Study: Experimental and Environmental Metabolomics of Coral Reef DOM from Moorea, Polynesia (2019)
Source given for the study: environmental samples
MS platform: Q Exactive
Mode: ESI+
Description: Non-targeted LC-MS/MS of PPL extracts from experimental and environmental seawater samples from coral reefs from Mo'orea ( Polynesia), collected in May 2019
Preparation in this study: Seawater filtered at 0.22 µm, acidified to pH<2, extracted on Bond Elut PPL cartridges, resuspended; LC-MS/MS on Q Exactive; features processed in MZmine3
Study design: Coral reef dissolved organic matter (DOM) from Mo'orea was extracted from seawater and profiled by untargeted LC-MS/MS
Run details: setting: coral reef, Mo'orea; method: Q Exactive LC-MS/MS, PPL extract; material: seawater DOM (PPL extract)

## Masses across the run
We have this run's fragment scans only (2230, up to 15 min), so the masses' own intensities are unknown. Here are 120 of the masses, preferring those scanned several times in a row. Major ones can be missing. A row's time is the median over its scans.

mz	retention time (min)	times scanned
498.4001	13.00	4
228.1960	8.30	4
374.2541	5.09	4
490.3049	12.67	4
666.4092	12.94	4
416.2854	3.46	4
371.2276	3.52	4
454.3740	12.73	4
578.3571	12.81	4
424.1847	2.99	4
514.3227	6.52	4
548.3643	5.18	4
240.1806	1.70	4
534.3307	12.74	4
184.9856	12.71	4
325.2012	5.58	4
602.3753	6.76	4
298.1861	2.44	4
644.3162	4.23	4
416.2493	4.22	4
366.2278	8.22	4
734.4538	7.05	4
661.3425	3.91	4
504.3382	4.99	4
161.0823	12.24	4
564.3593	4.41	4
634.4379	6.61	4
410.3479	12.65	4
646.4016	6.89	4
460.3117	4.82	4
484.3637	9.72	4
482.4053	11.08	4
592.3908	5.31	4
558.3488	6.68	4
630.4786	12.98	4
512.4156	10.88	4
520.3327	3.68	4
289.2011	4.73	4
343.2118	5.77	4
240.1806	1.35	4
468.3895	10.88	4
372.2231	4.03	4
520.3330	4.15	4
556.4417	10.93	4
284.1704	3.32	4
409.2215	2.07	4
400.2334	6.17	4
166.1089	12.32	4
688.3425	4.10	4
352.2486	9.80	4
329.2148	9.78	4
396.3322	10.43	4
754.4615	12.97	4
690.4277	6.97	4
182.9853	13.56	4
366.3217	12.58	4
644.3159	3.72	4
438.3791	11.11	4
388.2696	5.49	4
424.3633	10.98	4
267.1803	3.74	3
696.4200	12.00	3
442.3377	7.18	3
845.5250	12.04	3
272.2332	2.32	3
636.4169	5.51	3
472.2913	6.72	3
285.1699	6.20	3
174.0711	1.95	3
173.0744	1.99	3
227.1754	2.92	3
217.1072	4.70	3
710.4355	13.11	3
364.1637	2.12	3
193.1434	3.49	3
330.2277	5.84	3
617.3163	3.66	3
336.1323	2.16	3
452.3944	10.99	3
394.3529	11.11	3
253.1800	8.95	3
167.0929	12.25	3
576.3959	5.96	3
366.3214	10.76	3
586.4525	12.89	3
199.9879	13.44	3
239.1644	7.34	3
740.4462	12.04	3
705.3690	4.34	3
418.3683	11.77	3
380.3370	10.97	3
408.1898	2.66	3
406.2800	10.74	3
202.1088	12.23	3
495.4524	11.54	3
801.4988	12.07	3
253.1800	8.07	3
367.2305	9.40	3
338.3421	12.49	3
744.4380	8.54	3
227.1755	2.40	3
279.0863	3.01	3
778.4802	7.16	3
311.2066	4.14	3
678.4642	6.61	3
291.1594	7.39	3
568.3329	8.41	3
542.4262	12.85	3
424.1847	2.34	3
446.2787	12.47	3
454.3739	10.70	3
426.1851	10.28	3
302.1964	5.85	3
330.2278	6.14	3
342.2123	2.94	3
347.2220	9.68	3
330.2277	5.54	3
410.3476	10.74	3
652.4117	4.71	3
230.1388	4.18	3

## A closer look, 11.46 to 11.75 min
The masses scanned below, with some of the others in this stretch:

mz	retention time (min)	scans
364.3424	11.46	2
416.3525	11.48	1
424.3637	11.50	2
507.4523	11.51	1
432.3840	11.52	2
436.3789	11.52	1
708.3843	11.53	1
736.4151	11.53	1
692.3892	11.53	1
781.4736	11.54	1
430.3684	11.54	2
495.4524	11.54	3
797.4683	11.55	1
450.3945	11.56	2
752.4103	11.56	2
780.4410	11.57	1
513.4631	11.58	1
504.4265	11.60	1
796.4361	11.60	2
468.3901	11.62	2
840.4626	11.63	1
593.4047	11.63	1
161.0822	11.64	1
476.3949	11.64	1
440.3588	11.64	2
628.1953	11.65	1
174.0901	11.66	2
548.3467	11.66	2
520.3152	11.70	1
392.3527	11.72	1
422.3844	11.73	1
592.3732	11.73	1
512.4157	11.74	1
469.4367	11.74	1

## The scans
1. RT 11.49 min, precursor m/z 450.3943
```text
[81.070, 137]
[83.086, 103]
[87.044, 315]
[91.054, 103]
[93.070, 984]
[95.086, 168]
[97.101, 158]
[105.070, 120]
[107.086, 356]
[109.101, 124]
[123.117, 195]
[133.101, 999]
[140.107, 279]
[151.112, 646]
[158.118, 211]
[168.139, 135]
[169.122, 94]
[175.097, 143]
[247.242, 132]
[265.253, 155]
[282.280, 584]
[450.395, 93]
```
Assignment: The ion is C28H52NO3+.

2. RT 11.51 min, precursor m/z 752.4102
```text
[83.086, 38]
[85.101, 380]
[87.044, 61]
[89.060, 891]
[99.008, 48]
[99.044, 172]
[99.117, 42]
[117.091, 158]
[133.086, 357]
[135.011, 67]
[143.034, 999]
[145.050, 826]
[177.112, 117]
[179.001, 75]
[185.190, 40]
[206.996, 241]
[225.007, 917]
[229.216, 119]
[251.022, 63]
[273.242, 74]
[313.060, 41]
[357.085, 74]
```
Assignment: Small ions: 145.050 C6H9O4+, 143.034 C6H7O4+, 99.044 C5H7O2+, 89.060 C4H9O2+, 85.101 C6H13+. Possible markers: 89.060 (polyethylene glycol unit).

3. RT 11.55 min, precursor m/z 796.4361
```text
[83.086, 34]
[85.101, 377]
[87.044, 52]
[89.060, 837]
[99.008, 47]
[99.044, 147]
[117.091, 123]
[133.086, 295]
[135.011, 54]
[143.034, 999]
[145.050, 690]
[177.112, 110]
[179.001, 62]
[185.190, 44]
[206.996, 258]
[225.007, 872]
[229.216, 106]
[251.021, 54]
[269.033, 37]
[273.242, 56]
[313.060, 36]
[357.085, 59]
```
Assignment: Small ions: 145.050 C6H9O4+, 143.034 C6H7O4+, 99.044 C5H7O2+, 89.060 C4H9O2+, 85.101 C6H13+. Possible markers: 89.060 (polyethylene glycol unit).

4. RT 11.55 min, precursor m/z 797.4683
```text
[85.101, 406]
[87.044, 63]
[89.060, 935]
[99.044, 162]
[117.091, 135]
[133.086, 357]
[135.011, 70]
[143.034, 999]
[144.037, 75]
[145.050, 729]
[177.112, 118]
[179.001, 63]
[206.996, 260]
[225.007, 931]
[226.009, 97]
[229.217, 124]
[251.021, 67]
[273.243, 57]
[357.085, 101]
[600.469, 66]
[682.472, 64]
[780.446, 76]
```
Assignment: Peaks explained: 143.034 C6H7O4+, 89.060 C4H9O2+. Ion formula probably C42H69O14+.

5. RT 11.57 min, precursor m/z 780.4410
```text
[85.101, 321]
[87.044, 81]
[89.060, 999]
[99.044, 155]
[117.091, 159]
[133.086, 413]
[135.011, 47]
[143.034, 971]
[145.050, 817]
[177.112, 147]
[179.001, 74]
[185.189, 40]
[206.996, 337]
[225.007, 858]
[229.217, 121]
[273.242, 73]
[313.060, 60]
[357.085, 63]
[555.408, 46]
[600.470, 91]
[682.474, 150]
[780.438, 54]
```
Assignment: Small ions: 145.050 C6H9O4+, 143.034 C6H7O4+, 117.091 C6H13O2+, 89.060 C4H9O2+, 85.101 C6H13+. Possible markers: 89.060 (polyethylene glycol unit).

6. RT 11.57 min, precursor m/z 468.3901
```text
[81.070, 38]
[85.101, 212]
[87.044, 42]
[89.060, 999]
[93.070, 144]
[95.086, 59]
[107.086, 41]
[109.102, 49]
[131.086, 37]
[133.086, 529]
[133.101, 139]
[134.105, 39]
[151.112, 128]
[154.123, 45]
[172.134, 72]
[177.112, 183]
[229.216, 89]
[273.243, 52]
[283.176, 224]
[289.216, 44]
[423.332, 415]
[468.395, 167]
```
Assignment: Mass differences fit C2H7N to 423.332. Fragments: 423.332 C22H47O7+, 283.176 C12H27O7+, 85.101 C6H13+. Tentatively Hexaethylene glycol monododecyl ether, CCCCCCCCCCCCOCCOCCOCCOCCOCCOCCO or a related isomer (C24H50O7, [M+NH4]+).
Possible structures for C24H50O7 [M+NH4]+ (probability):
  Hexaethylene glycol monododecyl ether, CCCCCCCCCCCCOCCOCCOCCOCCOCCOCCO: 0.18
  CCCCCCCCCCOCCOCCOCCOCCOCCOCCOCC: 0.15
  other: 0.67

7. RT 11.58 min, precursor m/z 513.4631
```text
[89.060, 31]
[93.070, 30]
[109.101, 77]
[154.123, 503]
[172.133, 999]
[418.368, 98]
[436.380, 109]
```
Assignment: C30H61N2O4+; most likely C30H57NO4 as [M+NH4]+. No structure assigned.

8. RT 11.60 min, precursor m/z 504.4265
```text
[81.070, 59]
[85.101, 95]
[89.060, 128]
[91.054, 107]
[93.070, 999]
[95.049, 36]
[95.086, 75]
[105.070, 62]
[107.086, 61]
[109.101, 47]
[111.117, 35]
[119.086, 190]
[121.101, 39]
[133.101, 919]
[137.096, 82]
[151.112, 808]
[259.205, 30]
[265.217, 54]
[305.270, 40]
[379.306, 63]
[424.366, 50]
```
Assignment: Small ions: 151.112 C10H15O+, 119.086 C9H11+, 93.070 C7H9+, 91.054 C7H7+, 89.060 C4H9O2+. Candidate ion formulas, none certain: C28H58NO6+ 0.88. The first would be C28H54O6 as [M+NH4]+.

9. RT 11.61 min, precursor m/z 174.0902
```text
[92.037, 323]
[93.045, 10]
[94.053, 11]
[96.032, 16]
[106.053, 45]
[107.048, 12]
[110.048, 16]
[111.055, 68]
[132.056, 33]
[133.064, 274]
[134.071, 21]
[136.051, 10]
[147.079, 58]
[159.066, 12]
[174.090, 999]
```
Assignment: Mass differences fit HCN to 147.079. Small ions: 134.071 C7H8N3+, 132.056 C7H6N3+.

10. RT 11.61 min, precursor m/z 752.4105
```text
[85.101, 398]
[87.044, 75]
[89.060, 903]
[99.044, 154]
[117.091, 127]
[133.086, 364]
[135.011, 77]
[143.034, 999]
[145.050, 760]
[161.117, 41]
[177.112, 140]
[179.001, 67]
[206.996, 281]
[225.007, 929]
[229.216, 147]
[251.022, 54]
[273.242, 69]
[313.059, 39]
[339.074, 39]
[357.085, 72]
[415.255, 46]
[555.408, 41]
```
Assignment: Small ions: 145.050 C6H9O4+, 143.034 C6H7O4+, 99.044 C5H7O2+, 89.060 C4H9O2+, 85.101 C6H13+. Possible markers: 89.060 (polyethylene glycol unit).

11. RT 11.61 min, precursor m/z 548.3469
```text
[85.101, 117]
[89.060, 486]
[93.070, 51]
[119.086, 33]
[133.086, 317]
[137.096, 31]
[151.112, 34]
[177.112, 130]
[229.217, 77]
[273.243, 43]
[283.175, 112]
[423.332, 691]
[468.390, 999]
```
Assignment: Mass differences fit SO3 to 468.390. Ion formula probably C24H54NO10S+. The call may need more than this one scan.

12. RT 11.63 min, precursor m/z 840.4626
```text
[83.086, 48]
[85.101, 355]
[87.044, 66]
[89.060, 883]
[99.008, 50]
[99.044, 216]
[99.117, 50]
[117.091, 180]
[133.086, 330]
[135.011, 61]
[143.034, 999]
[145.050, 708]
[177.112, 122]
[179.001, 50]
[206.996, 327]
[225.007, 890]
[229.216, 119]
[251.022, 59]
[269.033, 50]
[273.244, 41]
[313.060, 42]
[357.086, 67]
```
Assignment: Fragments: 225.007 C6H9O7S+, 206.996 C6H7O6S+, 145.050 C6H9O4+, 143.034 C6H7O4+, 89.060 C4H9O2+, 85.101 C6H13+. Ion formula probably C36H74NO18S+.

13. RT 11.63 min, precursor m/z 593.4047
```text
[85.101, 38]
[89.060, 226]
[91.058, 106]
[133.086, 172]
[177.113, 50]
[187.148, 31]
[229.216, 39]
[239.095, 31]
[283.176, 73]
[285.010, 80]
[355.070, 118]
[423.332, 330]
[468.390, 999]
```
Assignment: Fragment formulas: 423.332 C22H47O7+, 283.176 C12H27O7+. Ion formula probably C34H57O8+. Some main peaks are unassigned, so the spectrum may be mixed.

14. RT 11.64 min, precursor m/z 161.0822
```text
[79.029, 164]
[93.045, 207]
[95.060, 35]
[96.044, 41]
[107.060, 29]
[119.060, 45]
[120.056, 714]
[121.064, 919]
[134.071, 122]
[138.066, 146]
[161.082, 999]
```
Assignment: Assigned product ions: 120.056 C6H6N3+, 93.045 C5H5N2+. The ion is C8H9N4+.

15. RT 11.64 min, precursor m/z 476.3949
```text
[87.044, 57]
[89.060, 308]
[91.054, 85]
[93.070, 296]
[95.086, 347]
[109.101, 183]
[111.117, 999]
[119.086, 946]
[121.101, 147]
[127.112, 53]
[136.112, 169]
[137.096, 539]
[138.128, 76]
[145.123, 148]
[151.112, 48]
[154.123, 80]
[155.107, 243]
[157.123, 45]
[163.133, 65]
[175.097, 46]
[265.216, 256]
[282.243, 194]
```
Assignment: Ion formula probably C26H54NO6+. This ion alone may not settle the call.

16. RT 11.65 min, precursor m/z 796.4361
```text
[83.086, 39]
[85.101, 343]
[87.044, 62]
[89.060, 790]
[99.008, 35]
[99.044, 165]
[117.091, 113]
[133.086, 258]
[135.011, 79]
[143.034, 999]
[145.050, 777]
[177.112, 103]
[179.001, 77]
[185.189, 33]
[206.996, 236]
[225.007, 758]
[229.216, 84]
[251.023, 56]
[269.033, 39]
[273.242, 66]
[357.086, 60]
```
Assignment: Small ions: 145.050 C6H9O4+, 143.034 C6H7O4+, 99.044 C5H7O2+, 89.060 C4H9O2+, 85.101 C6H13+. Possible markers: 89.060 (polyethylene glycol unit).

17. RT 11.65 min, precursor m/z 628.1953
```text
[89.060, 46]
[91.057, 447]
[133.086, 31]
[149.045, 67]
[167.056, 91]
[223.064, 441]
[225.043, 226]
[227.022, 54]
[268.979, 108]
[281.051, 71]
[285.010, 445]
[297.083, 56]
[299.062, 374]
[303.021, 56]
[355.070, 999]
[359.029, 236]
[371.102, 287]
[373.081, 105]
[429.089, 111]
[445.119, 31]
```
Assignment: Likely siloxane background ion.

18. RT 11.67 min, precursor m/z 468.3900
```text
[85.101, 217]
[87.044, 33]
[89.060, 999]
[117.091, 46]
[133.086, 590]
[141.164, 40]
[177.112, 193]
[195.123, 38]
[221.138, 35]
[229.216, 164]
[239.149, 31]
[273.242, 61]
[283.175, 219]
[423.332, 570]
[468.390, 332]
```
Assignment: Mass differences fit C2H7N to 423.332. Tentatively Hexaethylene glycol monododecyl ether, CCCCCCCCCCCCOCCOCCOCCOCCOCCOCCO or a related isomer (C24H50O7, [M+NH4]+).
Possible structures for C24H50O7 [M+NH4]+ (probability):
  Hexaethylene glycol monododecyl ether, CCCCCCCCCCCCOCCOCCOCCOCCOCCOCCO: 0.19
  CCCCCCCCCCOCCOCCOCCOCCOCCOCCOCC: 0.15
  other: 0.66

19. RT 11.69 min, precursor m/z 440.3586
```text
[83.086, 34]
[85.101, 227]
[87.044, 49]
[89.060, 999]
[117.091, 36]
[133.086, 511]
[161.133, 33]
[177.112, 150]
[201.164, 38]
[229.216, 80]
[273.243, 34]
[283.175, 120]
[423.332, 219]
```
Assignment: Assigned product ions: 423.332 C22H47O7+, 177.112 C8H17O4+, 89.060 C4H9O2+, 85.101 C6H13+. C22H50NO7+; most likely C22H46O7 as [M+NH4]+. No structure assigned. Class: Organooxygen compounds.
Possible structures for C22H46O7 [M+NH4]+ (probability):
  CCCCCCCCCCOCCOCCOCCOCCOCCOCCO: 0.45
  CC(C)CCCCCCCOCCOCCOCCOCCOCCOCCO: 0.06
  other: 0.49

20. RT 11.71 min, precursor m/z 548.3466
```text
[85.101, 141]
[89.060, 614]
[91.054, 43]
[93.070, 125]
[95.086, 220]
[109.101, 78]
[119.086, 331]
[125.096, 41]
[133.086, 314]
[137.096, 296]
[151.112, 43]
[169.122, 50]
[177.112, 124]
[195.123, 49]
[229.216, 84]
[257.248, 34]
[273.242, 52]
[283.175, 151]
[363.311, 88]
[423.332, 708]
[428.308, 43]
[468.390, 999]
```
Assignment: Mass differences fit SO3 to 468.390. Small ions: 137.096 C9H13O+, 119.086 C9H11+, 95.086 C7H11+, 89.060 C4H9O2+, 85.101 C6H13+. Possible markers: 89.060 (polyethylene glycol unit).

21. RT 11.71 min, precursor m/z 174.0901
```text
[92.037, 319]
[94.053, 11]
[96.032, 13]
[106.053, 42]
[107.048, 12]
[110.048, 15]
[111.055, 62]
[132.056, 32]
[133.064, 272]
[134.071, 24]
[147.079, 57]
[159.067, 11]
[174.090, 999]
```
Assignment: Mass differences fit HCN to 147.079. Small ions: 134.071 C7H8N3+, 132.056 C7H6N3+.

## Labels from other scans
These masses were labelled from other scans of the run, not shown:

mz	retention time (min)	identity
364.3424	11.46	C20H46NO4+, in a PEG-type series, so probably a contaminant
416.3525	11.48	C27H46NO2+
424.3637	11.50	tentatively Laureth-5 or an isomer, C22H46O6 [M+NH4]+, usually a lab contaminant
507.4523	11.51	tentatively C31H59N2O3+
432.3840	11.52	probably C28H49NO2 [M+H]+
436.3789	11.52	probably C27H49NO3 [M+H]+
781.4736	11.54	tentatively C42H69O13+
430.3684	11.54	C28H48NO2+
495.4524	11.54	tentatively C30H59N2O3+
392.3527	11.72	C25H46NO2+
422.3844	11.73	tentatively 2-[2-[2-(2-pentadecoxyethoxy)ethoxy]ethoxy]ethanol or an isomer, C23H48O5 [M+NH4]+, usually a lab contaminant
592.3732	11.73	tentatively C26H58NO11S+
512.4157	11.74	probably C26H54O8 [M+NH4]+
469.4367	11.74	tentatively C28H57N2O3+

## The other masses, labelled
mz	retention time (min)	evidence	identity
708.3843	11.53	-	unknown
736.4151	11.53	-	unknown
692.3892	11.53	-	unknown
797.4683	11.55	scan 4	tentatively C42H69O14+
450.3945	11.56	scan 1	C28H52NO3+
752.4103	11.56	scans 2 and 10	unknown
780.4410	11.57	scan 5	unknown
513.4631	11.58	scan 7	probably C30H57NO4 [M+NH4]+
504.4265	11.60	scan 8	unknown
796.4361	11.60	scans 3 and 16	unknown
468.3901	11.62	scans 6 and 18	tentatively Hexaethylene glycol monododecyl ether or an isomer, C24H50O7 [M+NH4]+, usually a lab contaminant
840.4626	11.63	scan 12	tentatively C36H74NO18S+
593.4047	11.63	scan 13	tentatively C34H57O8+ (the spectrum may be mixed)
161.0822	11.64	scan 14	C8H9N4+
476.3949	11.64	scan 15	tentatively C26H54NO6+
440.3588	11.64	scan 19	probably C22H46O7 [M+NH4]+, in a PEG-type series, so probably a contaminant
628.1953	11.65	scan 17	probably a siloxane background ion
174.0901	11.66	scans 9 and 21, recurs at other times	unknown (perhaps background, or a peak's tail)
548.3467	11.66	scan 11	tentatively C24H54NO10S+
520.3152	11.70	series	probably an ethoxylated polymer, in a series 44.026 Da apart in neutral mass